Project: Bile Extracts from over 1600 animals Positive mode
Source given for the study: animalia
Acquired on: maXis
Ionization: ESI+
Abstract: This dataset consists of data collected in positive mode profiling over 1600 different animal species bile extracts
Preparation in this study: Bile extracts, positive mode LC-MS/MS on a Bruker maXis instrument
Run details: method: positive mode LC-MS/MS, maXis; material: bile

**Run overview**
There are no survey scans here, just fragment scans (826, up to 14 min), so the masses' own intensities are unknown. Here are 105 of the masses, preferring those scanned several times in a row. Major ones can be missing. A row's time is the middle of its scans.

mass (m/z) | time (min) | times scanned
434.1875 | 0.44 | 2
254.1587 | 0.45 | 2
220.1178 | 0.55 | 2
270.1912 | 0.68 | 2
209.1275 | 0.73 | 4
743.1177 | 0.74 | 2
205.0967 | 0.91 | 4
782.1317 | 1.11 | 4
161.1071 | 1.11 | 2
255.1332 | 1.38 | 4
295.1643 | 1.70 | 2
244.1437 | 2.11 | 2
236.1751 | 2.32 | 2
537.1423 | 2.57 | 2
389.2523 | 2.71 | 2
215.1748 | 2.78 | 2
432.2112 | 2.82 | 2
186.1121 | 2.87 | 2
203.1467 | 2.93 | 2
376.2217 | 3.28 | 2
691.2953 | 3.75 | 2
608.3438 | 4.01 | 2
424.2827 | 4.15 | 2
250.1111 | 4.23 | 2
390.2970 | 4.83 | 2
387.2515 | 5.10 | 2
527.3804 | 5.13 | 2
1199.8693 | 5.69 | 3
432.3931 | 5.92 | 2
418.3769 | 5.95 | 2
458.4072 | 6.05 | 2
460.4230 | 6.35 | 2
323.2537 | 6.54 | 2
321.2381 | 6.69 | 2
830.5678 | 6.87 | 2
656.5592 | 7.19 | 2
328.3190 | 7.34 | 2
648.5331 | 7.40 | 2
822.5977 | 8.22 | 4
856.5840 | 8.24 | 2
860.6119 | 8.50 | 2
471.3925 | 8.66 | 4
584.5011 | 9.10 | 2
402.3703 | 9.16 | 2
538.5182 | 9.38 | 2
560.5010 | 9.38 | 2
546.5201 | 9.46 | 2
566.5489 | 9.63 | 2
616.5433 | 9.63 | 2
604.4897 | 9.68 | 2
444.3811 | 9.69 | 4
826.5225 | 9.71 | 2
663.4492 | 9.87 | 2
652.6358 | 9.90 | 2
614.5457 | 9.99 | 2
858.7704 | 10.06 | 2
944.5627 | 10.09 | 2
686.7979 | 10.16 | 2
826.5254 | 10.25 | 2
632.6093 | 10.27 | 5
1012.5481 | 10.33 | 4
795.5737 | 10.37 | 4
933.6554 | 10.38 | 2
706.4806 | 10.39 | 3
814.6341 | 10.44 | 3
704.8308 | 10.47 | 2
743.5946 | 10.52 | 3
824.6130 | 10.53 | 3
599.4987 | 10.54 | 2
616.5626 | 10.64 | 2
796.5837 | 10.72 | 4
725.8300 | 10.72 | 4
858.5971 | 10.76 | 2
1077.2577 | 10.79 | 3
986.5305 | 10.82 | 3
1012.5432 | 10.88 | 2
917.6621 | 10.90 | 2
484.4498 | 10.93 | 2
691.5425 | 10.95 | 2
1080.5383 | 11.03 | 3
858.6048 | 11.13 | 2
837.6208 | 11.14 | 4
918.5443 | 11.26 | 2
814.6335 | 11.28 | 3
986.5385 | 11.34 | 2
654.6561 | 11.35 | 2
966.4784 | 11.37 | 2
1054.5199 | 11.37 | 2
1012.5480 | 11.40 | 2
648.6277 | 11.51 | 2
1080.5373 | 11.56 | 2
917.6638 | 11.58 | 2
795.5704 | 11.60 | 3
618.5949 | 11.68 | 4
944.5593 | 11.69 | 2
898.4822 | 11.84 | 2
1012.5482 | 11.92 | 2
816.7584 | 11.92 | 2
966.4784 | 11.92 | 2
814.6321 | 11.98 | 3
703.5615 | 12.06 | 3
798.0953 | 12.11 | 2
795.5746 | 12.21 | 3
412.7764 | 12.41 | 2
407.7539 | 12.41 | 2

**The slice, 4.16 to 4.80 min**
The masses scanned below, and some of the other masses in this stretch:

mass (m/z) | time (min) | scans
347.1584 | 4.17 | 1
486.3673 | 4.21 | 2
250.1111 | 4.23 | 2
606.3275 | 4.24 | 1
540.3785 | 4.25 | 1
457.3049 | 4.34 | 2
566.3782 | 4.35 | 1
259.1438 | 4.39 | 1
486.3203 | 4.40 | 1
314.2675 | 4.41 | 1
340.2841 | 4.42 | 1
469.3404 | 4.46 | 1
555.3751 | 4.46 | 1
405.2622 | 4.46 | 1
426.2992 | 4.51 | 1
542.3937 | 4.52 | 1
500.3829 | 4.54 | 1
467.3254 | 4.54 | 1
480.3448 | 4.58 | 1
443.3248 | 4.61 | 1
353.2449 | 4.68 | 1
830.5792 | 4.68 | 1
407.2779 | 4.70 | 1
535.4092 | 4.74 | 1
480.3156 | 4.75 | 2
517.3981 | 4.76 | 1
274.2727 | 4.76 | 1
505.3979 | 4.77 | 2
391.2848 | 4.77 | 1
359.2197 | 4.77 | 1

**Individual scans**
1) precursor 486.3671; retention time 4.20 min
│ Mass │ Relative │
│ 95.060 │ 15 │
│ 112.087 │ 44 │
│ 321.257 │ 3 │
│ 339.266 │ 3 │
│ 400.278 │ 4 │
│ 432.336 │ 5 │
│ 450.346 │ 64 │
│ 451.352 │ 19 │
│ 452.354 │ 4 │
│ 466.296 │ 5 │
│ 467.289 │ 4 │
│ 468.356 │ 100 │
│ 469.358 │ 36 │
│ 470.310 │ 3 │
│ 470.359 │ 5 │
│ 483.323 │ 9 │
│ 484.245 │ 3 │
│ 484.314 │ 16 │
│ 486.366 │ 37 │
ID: C29H48N3O3+; most likely C29H47N3O3 as [M+H]+. No structure assigned. Likely class: Steroids and steroid derivatives.
Fragment ions:
- m/z 95.060 C5H7N2+
- m/z 112.087 C5H10N3+
- m/z 432.336 C29H42N3+ loss of 3 H2O
- m/z 450.346 C29H44N3O+ loss of 2 H2O
- m/z 468.356 C29H46N3O2+ loss of H2O
- m/z 486.366 C29H48N3O3+ (precursor)
Ranked candidates for C29H47N3O3 [M+H]+:
- 10% CC(CCC(=O)NCCc1cnc[nH]1)C1CCC2C3CC(O)C4CC(O)CCC4(C)C3CCC12C (in silico)
- 90% something else

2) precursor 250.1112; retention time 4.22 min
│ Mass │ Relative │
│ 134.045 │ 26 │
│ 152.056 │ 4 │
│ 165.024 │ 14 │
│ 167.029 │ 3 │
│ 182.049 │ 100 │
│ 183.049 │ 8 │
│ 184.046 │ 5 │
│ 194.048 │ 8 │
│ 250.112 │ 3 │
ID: C11H16N5S+; most likely C11H15N5S as [M+H]+. No structure assigned. Likely class: Imidazopyrimidines.
Fragment ions:
- m/z 134.045 C5H4N5+
- m/z 165.024 C6H5N4S+ loss of C5H11N
- m/z 182.049 C6H8N5S+ loss of C5H8
- m/z 194.048 C7H8N5S+ loss of C4H8
- m/z 250.112 C11H16N5S+ (precursor)
Ranked candidates for C11H15N5S [M+H]+:
- 34% N-(3-methylbut-2-enyl)-2-methylsulfanyl-7H-purin-6-amine, CSc1nc(NCC=C(C)C)c2[nH]cnc2n1
- 66% something else

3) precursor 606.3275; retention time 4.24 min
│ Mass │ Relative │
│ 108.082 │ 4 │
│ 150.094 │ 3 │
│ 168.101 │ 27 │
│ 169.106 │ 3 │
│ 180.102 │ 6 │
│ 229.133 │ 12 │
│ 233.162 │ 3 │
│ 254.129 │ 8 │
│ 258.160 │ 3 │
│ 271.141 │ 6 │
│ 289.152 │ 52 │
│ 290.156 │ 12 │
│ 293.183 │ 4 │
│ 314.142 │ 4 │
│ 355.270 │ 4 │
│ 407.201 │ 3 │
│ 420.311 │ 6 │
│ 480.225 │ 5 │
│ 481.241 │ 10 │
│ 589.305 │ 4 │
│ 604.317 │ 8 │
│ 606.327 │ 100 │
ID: Low-mass fragments fit 108.082 C7H10N+. No formula scored well. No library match.

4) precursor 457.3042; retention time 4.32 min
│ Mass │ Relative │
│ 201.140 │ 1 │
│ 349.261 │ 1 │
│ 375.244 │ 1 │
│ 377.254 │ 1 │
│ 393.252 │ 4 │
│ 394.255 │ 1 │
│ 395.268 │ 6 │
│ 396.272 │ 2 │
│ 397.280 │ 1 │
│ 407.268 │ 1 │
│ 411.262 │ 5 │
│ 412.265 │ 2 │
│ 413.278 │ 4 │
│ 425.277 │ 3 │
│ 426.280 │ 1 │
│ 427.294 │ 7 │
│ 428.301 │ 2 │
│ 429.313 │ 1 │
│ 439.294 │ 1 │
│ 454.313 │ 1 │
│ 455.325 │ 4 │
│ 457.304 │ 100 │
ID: Tentative composition C27H41N2O4+. Another ion of the same compound would help confirm this.
Fragment ions:
- m/z 201.140 C13H17N2+
- m/z 349.261 C24H33N2+
- m/z 375.244 C25H31N2O+
- m/z 393.252 C25H33N2O2+
- m/z 395.268 C25H35N2O2+ loss of C2H6O2
- m/z 407.268 C26H35N2O2+
- m/z 411.262 C25H35N2O3+ loss of C2H6O
- m/z 413.278 C25H37N2O3+ loss of C2H4O
- m/z 425.277 C26H37N2O3+ loss of CH4O
- m/z 427.294 C26H39N2O3+ loss of CH2O
- m/z 429.313 C26H41N2O3+ loss of CO
- m/z 439.294 C27H39N2O3+ loss of H2O
- m/z 457.304 C27H41N2O4+ (precursor)

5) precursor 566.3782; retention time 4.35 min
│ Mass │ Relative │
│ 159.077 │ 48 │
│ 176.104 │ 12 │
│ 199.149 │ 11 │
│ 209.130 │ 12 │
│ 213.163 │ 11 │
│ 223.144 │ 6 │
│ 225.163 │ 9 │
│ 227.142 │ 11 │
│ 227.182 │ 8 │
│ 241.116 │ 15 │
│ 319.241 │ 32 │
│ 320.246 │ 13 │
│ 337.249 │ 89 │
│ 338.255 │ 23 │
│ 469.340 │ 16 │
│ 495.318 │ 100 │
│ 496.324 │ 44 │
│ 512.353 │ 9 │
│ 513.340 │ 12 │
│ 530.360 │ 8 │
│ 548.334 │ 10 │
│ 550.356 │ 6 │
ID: [M+H]+ of Citrulline-CA (C30H51N3O7); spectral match. CC(CCC(=O)NC(CCCNC(N)=O)C(=O)O)C1CCC2C3C(O)CC4CC(O)CCC4(C)C3CC(O)C12C.
Fragment ions:
- m/z 159.077 C6H11N2O3+ (piece *C(CCCNC(N)=O)C(=O)O)
- m/z 199.149 C15H19+
- m/z 209.130 C16H17+
- m/z 213.163 C16H21+
- m/z 223.144 C12H19N2O2+
- m/z 225.163 C17H21+
- m/z 227.142 C16H19O+
- m/z 241.116 C11H17N2O4+
- m/z 469.340 C29H45N2O3+
- m/z 512.353 C28H50NO7+ loss of C2H2N2
- m/z 530.360 C30H48N3O5+ loss of 2 H2O

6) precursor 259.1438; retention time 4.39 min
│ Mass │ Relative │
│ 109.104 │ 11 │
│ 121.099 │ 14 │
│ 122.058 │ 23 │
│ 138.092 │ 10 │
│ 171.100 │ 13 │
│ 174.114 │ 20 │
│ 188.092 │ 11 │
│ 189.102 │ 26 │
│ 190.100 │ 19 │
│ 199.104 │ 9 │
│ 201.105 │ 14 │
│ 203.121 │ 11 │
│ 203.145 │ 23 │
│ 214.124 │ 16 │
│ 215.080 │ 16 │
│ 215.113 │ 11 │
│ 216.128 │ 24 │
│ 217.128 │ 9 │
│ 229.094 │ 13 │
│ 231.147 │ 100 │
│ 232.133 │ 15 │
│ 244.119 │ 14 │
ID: Neutral losses: HCN to 232.133, CH3NO to 214.124. Candidate ion formulas, none certain: C15H19N2O2+, score 0.52. If right, neutral C15H18N2O2, [M+H]+. Assuming C15H19N2O2+: peaks explained: 232.133 C14H18NO2+, 231.147 C14H19N2O+, 215.080 C12H11N2O2+, 214.124 C14H16NO+, 189.102 C11H13N2O+, 138.092 C8H12NO+. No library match.

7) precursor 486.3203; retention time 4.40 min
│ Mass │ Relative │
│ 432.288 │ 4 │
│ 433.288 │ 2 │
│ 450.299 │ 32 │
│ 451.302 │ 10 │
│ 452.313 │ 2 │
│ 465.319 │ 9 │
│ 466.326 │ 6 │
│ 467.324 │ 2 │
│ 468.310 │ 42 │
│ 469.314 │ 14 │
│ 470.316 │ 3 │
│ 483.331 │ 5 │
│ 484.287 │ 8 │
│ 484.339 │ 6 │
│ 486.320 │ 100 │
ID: Neutral losses: H2O to 468.310, 2 H2O to 450.299, 3 H2O to 432.288. No formula scored well. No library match.

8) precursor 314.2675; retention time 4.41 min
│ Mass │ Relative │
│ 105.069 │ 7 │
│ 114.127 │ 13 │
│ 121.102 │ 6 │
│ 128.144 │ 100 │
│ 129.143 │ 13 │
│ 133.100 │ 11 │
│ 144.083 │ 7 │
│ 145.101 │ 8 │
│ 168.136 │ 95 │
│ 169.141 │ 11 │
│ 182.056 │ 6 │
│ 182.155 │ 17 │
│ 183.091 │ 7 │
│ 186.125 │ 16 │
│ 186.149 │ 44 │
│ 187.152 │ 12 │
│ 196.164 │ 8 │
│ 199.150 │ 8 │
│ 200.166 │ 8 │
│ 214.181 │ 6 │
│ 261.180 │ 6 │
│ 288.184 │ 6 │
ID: Ion formula C18H36NO3+; adduct and structure open.
Fragment ions:
- m/z 105.069 C8H9+
- m/z 114.127 C7H16N+
- m/z 121.102 C9H13+
- m/z 128.144 C8H18N+
- m/z 133.100 C10H13+
- m/z 145.101 C11H13+
- m/z 182.155 C11H20NO+
- m/z 186.149 C10H20NO2+
- m/z 214.181 C12H24NO2+

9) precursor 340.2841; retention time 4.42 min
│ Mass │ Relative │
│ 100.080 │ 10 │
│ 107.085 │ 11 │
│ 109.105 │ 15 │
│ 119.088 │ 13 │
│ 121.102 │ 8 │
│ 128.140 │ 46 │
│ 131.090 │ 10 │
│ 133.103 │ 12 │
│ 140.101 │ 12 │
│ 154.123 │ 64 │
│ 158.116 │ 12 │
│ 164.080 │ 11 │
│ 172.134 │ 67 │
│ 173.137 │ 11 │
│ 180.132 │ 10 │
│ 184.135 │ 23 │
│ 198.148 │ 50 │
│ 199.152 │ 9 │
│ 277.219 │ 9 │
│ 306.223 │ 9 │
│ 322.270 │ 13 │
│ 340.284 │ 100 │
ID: Ion formula C20H38NO3+; adduct and structure open.

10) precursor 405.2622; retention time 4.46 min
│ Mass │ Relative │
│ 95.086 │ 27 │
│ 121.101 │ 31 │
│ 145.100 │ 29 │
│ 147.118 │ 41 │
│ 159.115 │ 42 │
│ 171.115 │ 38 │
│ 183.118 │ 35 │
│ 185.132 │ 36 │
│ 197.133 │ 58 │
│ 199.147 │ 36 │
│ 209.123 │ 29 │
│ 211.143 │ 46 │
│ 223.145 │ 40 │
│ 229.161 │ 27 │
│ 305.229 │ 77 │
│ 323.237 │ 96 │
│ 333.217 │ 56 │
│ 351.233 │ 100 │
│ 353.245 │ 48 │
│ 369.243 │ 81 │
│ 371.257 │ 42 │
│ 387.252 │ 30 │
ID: Formula C24H36O5, ion [M+H]+. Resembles 3a-7,12-diketo-cholanic-acid (C12CC(=O)C3(C)C(C(C)CCC(=O)O)CCC3C1C(=O)CC1CC(O)CCC12C) but not peak for peak; possibly an isomer. Belongs to Lipids and lipid-like molecules > Steroids and steroid derivatives.
Fragment ions:
- m/z 145.100 C11H13+
- m/z 147.118 C11H15+
- m/z 171.115 C13H15+
- m/z 183.118 C14H15+
- m/z 185.132 C14H17+
- m/z 197.133 C15H17+
- m/z 199.147 C15H19+
- m/z 305.229 C16H33O5+
- m/z 323.237 C23H31O+
- m/z 351.233 C24H31O2+ loss of 3 H2O
- m/z 369.243 C24H33O3+ loss of 2 H2O
- m/z 387.252 C24H35O4+ loss of H2O

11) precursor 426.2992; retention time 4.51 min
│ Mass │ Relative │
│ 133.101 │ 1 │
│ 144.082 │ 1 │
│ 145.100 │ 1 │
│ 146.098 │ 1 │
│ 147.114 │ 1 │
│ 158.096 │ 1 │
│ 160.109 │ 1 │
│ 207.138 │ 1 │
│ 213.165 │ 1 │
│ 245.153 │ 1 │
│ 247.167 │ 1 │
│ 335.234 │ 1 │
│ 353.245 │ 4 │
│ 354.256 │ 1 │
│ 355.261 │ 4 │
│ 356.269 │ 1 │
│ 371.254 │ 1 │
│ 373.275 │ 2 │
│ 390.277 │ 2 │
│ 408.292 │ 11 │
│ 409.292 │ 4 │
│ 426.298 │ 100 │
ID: Neutral losses: H2O to 408.292, 2 H2O to 390.277, C3H9NO2 to 335.234. Low-mass fragments fit 158.096 C11H12N+, 133.101 C10H13+. No formula scored well. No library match.

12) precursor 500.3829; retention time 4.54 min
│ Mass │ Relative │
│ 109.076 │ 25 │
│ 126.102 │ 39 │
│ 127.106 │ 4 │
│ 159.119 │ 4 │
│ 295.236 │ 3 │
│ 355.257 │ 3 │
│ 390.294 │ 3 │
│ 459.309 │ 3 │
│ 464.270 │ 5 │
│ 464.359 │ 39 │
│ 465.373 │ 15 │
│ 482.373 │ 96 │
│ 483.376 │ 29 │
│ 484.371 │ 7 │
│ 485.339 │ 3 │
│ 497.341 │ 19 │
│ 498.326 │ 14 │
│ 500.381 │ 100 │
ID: Neutral losses: H2O to 482.373. Low-mass fragments fit 109.076 C6H9N2+. Candidate ion formulas, none certain: C30H50N3O3+, score 0.43. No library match. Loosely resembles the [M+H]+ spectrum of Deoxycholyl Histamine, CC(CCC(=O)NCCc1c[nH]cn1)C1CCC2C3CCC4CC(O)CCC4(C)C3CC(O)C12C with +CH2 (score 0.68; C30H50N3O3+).

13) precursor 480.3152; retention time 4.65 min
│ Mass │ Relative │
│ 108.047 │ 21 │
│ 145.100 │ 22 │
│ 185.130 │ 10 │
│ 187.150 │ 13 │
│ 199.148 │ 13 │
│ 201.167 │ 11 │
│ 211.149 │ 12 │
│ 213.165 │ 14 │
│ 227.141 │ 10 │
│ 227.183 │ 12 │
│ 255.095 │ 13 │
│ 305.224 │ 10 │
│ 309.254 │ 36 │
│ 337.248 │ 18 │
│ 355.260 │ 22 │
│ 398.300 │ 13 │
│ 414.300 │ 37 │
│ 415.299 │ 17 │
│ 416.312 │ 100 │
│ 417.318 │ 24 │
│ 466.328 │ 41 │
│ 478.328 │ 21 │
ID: Tentative composition C27H46NO4S+. This scan alone may not settle the call.
Fragment ions:
- m/z 108.047 C3H10NOS+
- m/z 145.100 C11H13+
- m/z 187.150 C11H23S+
- m/z 199.148 C15H19+
- m/z 201.167 C12H25S+
- m/z 211.149 C16H19+
- m/z 227.141 C16H19O+
- m/z 227.183 C14H27S+
- m/z 355.260 C24H35O2+
- m/z 416.312 C26H42NO3+ loss of CH4OS
Ranked candidates for C27H45NO4S [M+H]+:
- 39% CSCCNC(=O)CCC(C)C1CCC2C3C(=O)CC4CC(O)CCC4(C)C3CC(O)C12C
- 61% something else

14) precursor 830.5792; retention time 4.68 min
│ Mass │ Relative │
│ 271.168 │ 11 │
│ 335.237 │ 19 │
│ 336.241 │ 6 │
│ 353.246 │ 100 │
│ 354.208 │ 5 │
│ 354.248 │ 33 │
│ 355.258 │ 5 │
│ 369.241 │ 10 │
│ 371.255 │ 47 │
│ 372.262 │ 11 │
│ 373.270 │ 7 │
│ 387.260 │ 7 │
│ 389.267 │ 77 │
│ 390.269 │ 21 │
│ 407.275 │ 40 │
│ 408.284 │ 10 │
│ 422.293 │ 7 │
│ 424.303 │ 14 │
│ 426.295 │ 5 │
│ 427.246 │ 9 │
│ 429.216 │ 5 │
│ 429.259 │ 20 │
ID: Tentative composition C48H80NO10+. Another ion of the same compound would help confirm this.
Fragment ions:
- m/z 271.168 C18H23O2+
- m/z 335.237 C24H31O+
- m/z 353.246 C24H33O2+
- m/z 354.208 C22H28NO3+
- m/z 369.241 C24H33O3+
- m/z 371.255 C24H35O3+
- m/z 373.270 C24H37O3+
- m/z 389.267 C24H37O4+
- m/z 422.293 C24H40NO5+
- m/z 427.246 C26H35O5+

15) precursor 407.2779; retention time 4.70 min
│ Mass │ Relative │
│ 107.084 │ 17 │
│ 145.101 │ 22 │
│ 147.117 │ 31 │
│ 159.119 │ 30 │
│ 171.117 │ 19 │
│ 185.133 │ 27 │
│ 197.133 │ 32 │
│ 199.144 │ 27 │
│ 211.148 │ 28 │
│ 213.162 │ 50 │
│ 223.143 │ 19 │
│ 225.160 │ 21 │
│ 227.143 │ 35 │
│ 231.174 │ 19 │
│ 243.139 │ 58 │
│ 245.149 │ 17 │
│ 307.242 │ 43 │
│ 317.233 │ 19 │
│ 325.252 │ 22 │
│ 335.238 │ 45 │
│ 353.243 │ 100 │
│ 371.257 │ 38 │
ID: Ion formula C24H39O5+; adduct and structure open.

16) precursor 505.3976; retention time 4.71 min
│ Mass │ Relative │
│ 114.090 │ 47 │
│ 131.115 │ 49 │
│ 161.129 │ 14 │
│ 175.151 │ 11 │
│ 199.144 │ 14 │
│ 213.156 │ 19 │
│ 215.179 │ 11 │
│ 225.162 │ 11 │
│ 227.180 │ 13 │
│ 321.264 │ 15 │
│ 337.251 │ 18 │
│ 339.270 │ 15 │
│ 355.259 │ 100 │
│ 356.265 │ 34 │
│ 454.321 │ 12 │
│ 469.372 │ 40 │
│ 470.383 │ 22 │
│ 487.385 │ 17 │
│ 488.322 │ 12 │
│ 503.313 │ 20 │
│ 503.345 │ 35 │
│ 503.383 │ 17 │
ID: Tentative composition C30H53N2O4+. Likely class: Steroids and steroid derivatives.
Fragment ions:
- m/z 114.090 C6H12NO+
- m/z 161.129 C7H17N2O2+
- m/z 199.144 C10H19N2O2+
- m/z 215.179 C16H23+
- m/z 225.162 C17H21+
- m/z 227.180 C17H23+
- m/z 355.259 C19H35N2O4+
- m/z 487.385 C30H51N2O3+ loss of H2O
Ranked candidates for C30H52N2O4 [M+H]+:
- 11% CC(CCC(=O)NCCCCCC(N)=O)C1CCC2C3C(O)CC4CC(O)CCC4(C)C3CCC12C
- 5% CC(=O)NCCCCNC(=O)CCC(C)C1CCC2C3CC(O)C4CC(O)CCC4(C)C3CCC12C (in silico)
- 5% CC(=O)NCCCCNC(=O)CCC(C)C1CCC2C3CCC4CC(O)CCC4(C)C3CC(O)C12C (in silico)
- 5% N-epsilon-Lithocholyllysine, CC(CCC(=O)NCCCCC(N)C(=O)O)C1CCC2C3CCC4CC(O)CCC4(C)C3CCC12C
- 74% something else

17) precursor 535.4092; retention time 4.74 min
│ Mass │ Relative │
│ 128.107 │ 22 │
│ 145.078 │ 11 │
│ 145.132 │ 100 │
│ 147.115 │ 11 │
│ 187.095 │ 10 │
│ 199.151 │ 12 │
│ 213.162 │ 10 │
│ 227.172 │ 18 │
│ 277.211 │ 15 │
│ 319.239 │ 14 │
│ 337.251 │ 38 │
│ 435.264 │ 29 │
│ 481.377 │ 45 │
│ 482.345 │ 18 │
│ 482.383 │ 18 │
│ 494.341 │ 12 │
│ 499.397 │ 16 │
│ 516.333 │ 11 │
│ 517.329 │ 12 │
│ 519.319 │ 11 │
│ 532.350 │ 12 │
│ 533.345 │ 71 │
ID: Tentative composition C31H55N2O5+.

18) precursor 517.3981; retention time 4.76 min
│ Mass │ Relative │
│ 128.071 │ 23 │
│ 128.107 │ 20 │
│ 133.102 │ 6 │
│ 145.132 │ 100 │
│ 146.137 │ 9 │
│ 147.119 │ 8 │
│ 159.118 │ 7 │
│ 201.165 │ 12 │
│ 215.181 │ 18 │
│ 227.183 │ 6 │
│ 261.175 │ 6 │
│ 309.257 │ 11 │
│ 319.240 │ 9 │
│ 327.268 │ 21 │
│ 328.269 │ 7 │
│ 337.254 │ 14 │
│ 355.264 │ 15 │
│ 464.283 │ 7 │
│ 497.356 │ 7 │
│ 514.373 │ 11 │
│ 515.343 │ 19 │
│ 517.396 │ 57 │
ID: Tentative composition C31H53N2O4+. Likely class: Steroids and steroid derivatives.
Fragment ions:
- m/z 128.071 C6H10NO2+
- m/z 128.107 C7H14NO+
- m/z 133.102 C10H13+
- m/z 145.132 C7H17N2O+
- m/z 159.118 C12H15+
- m/z 201.165 C15H21+
- m/z 215.181 C16H23+
- m/z 309.257 C23H33+
- m/z 319.240 C19H31N2O2+
- m/z 327.268 C23H35O+
- m/z 355.264 C24H35O2+
- m/z 517.396 C31H53N2O4+ (precursor)

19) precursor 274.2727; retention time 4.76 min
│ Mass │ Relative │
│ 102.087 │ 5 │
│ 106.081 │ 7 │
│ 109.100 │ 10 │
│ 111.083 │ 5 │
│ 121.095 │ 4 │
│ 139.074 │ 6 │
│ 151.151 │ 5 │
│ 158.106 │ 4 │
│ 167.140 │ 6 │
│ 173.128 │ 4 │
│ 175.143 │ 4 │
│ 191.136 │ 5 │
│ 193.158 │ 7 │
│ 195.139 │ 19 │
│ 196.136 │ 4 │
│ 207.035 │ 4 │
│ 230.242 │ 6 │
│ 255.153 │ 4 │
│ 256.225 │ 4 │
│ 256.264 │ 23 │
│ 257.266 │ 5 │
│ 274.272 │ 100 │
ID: Tentative composition C16H36NO2+.

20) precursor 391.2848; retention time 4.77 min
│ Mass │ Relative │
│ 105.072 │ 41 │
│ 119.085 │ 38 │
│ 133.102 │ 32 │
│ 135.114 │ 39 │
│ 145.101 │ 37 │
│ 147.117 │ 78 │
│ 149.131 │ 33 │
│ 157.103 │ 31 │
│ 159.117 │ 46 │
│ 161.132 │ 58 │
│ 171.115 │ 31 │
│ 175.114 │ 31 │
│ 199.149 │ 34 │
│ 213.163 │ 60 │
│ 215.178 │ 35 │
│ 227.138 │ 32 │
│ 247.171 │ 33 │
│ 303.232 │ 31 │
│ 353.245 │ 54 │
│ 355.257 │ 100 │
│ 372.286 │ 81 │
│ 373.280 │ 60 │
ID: Ion formula C24H39O4+; adduct and structure open.

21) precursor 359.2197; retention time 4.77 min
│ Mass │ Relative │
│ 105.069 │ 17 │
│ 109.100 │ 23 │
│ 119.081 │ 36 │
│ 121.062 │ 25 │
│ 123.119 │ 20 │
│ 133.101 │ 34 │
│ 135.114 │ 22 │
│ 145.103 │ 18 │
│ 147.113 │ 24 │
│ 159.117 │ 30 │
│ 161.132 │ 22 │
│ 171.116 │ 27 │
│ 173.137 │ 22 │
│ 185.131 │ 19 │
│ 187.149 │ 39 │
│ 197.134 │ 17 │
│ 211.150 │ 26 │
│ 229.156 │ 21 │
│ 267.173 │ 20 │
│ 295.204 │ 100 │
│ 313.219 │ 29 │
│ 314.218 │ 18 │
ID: Tentative composition C22H31O4+.

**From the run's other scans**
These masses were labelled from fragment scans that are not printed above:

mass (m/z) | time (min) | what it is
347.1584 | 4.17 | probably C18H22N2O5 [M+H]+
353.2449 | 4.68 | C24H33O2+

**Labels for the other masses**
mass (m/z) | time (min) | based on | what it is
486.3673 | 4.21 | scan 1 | probably C29H47N3O3 [M+H]+
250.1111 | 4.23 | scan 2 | probably C11H15N5S [M+H]+
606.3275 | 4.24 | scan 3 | unknown
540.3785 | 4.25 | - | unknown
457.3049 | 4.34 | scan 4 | tentatively C27H41N2O4+
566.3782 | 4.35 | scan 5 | putatively Citrulline-CA, C30H51N3O7 [M+H]+
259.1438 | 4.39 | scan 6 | unknown
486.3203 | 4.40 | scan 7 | unknown
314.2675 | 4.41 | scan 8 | C18H36NO3+
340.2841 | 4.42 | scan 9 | probably C20H38NO3+
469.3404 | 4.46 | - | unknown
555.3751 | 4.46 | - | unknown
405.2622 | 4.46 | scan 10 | tentatively 3a-7,12-diketo-cholanic-acid or an isomer, C24H36O5 [M+H]+
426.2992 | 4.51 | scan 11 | unknown
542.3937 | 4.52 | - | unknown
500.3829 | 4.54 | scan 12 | unknown
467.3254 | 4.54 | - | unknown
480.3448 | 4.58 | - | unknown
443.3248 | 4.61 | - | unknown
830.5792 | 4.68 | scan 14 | tentatively C48H80NO10+
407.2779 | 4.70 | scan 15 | probably C24H39O5+
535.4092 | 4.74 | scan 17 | tentatively C31H55N2O5+
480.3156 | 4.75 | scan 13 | tentatively C27H46NO4S+
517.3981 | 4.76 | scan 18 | tentatively C31H53N2O4+
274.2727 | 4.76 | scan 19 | tentatively C16H36NO2+
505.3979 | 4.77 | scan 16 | tentatively C30H53N2O4+
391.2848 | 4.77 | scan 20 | probably C24H39O4+
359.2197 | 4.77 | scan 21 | tentatively C22H31O4+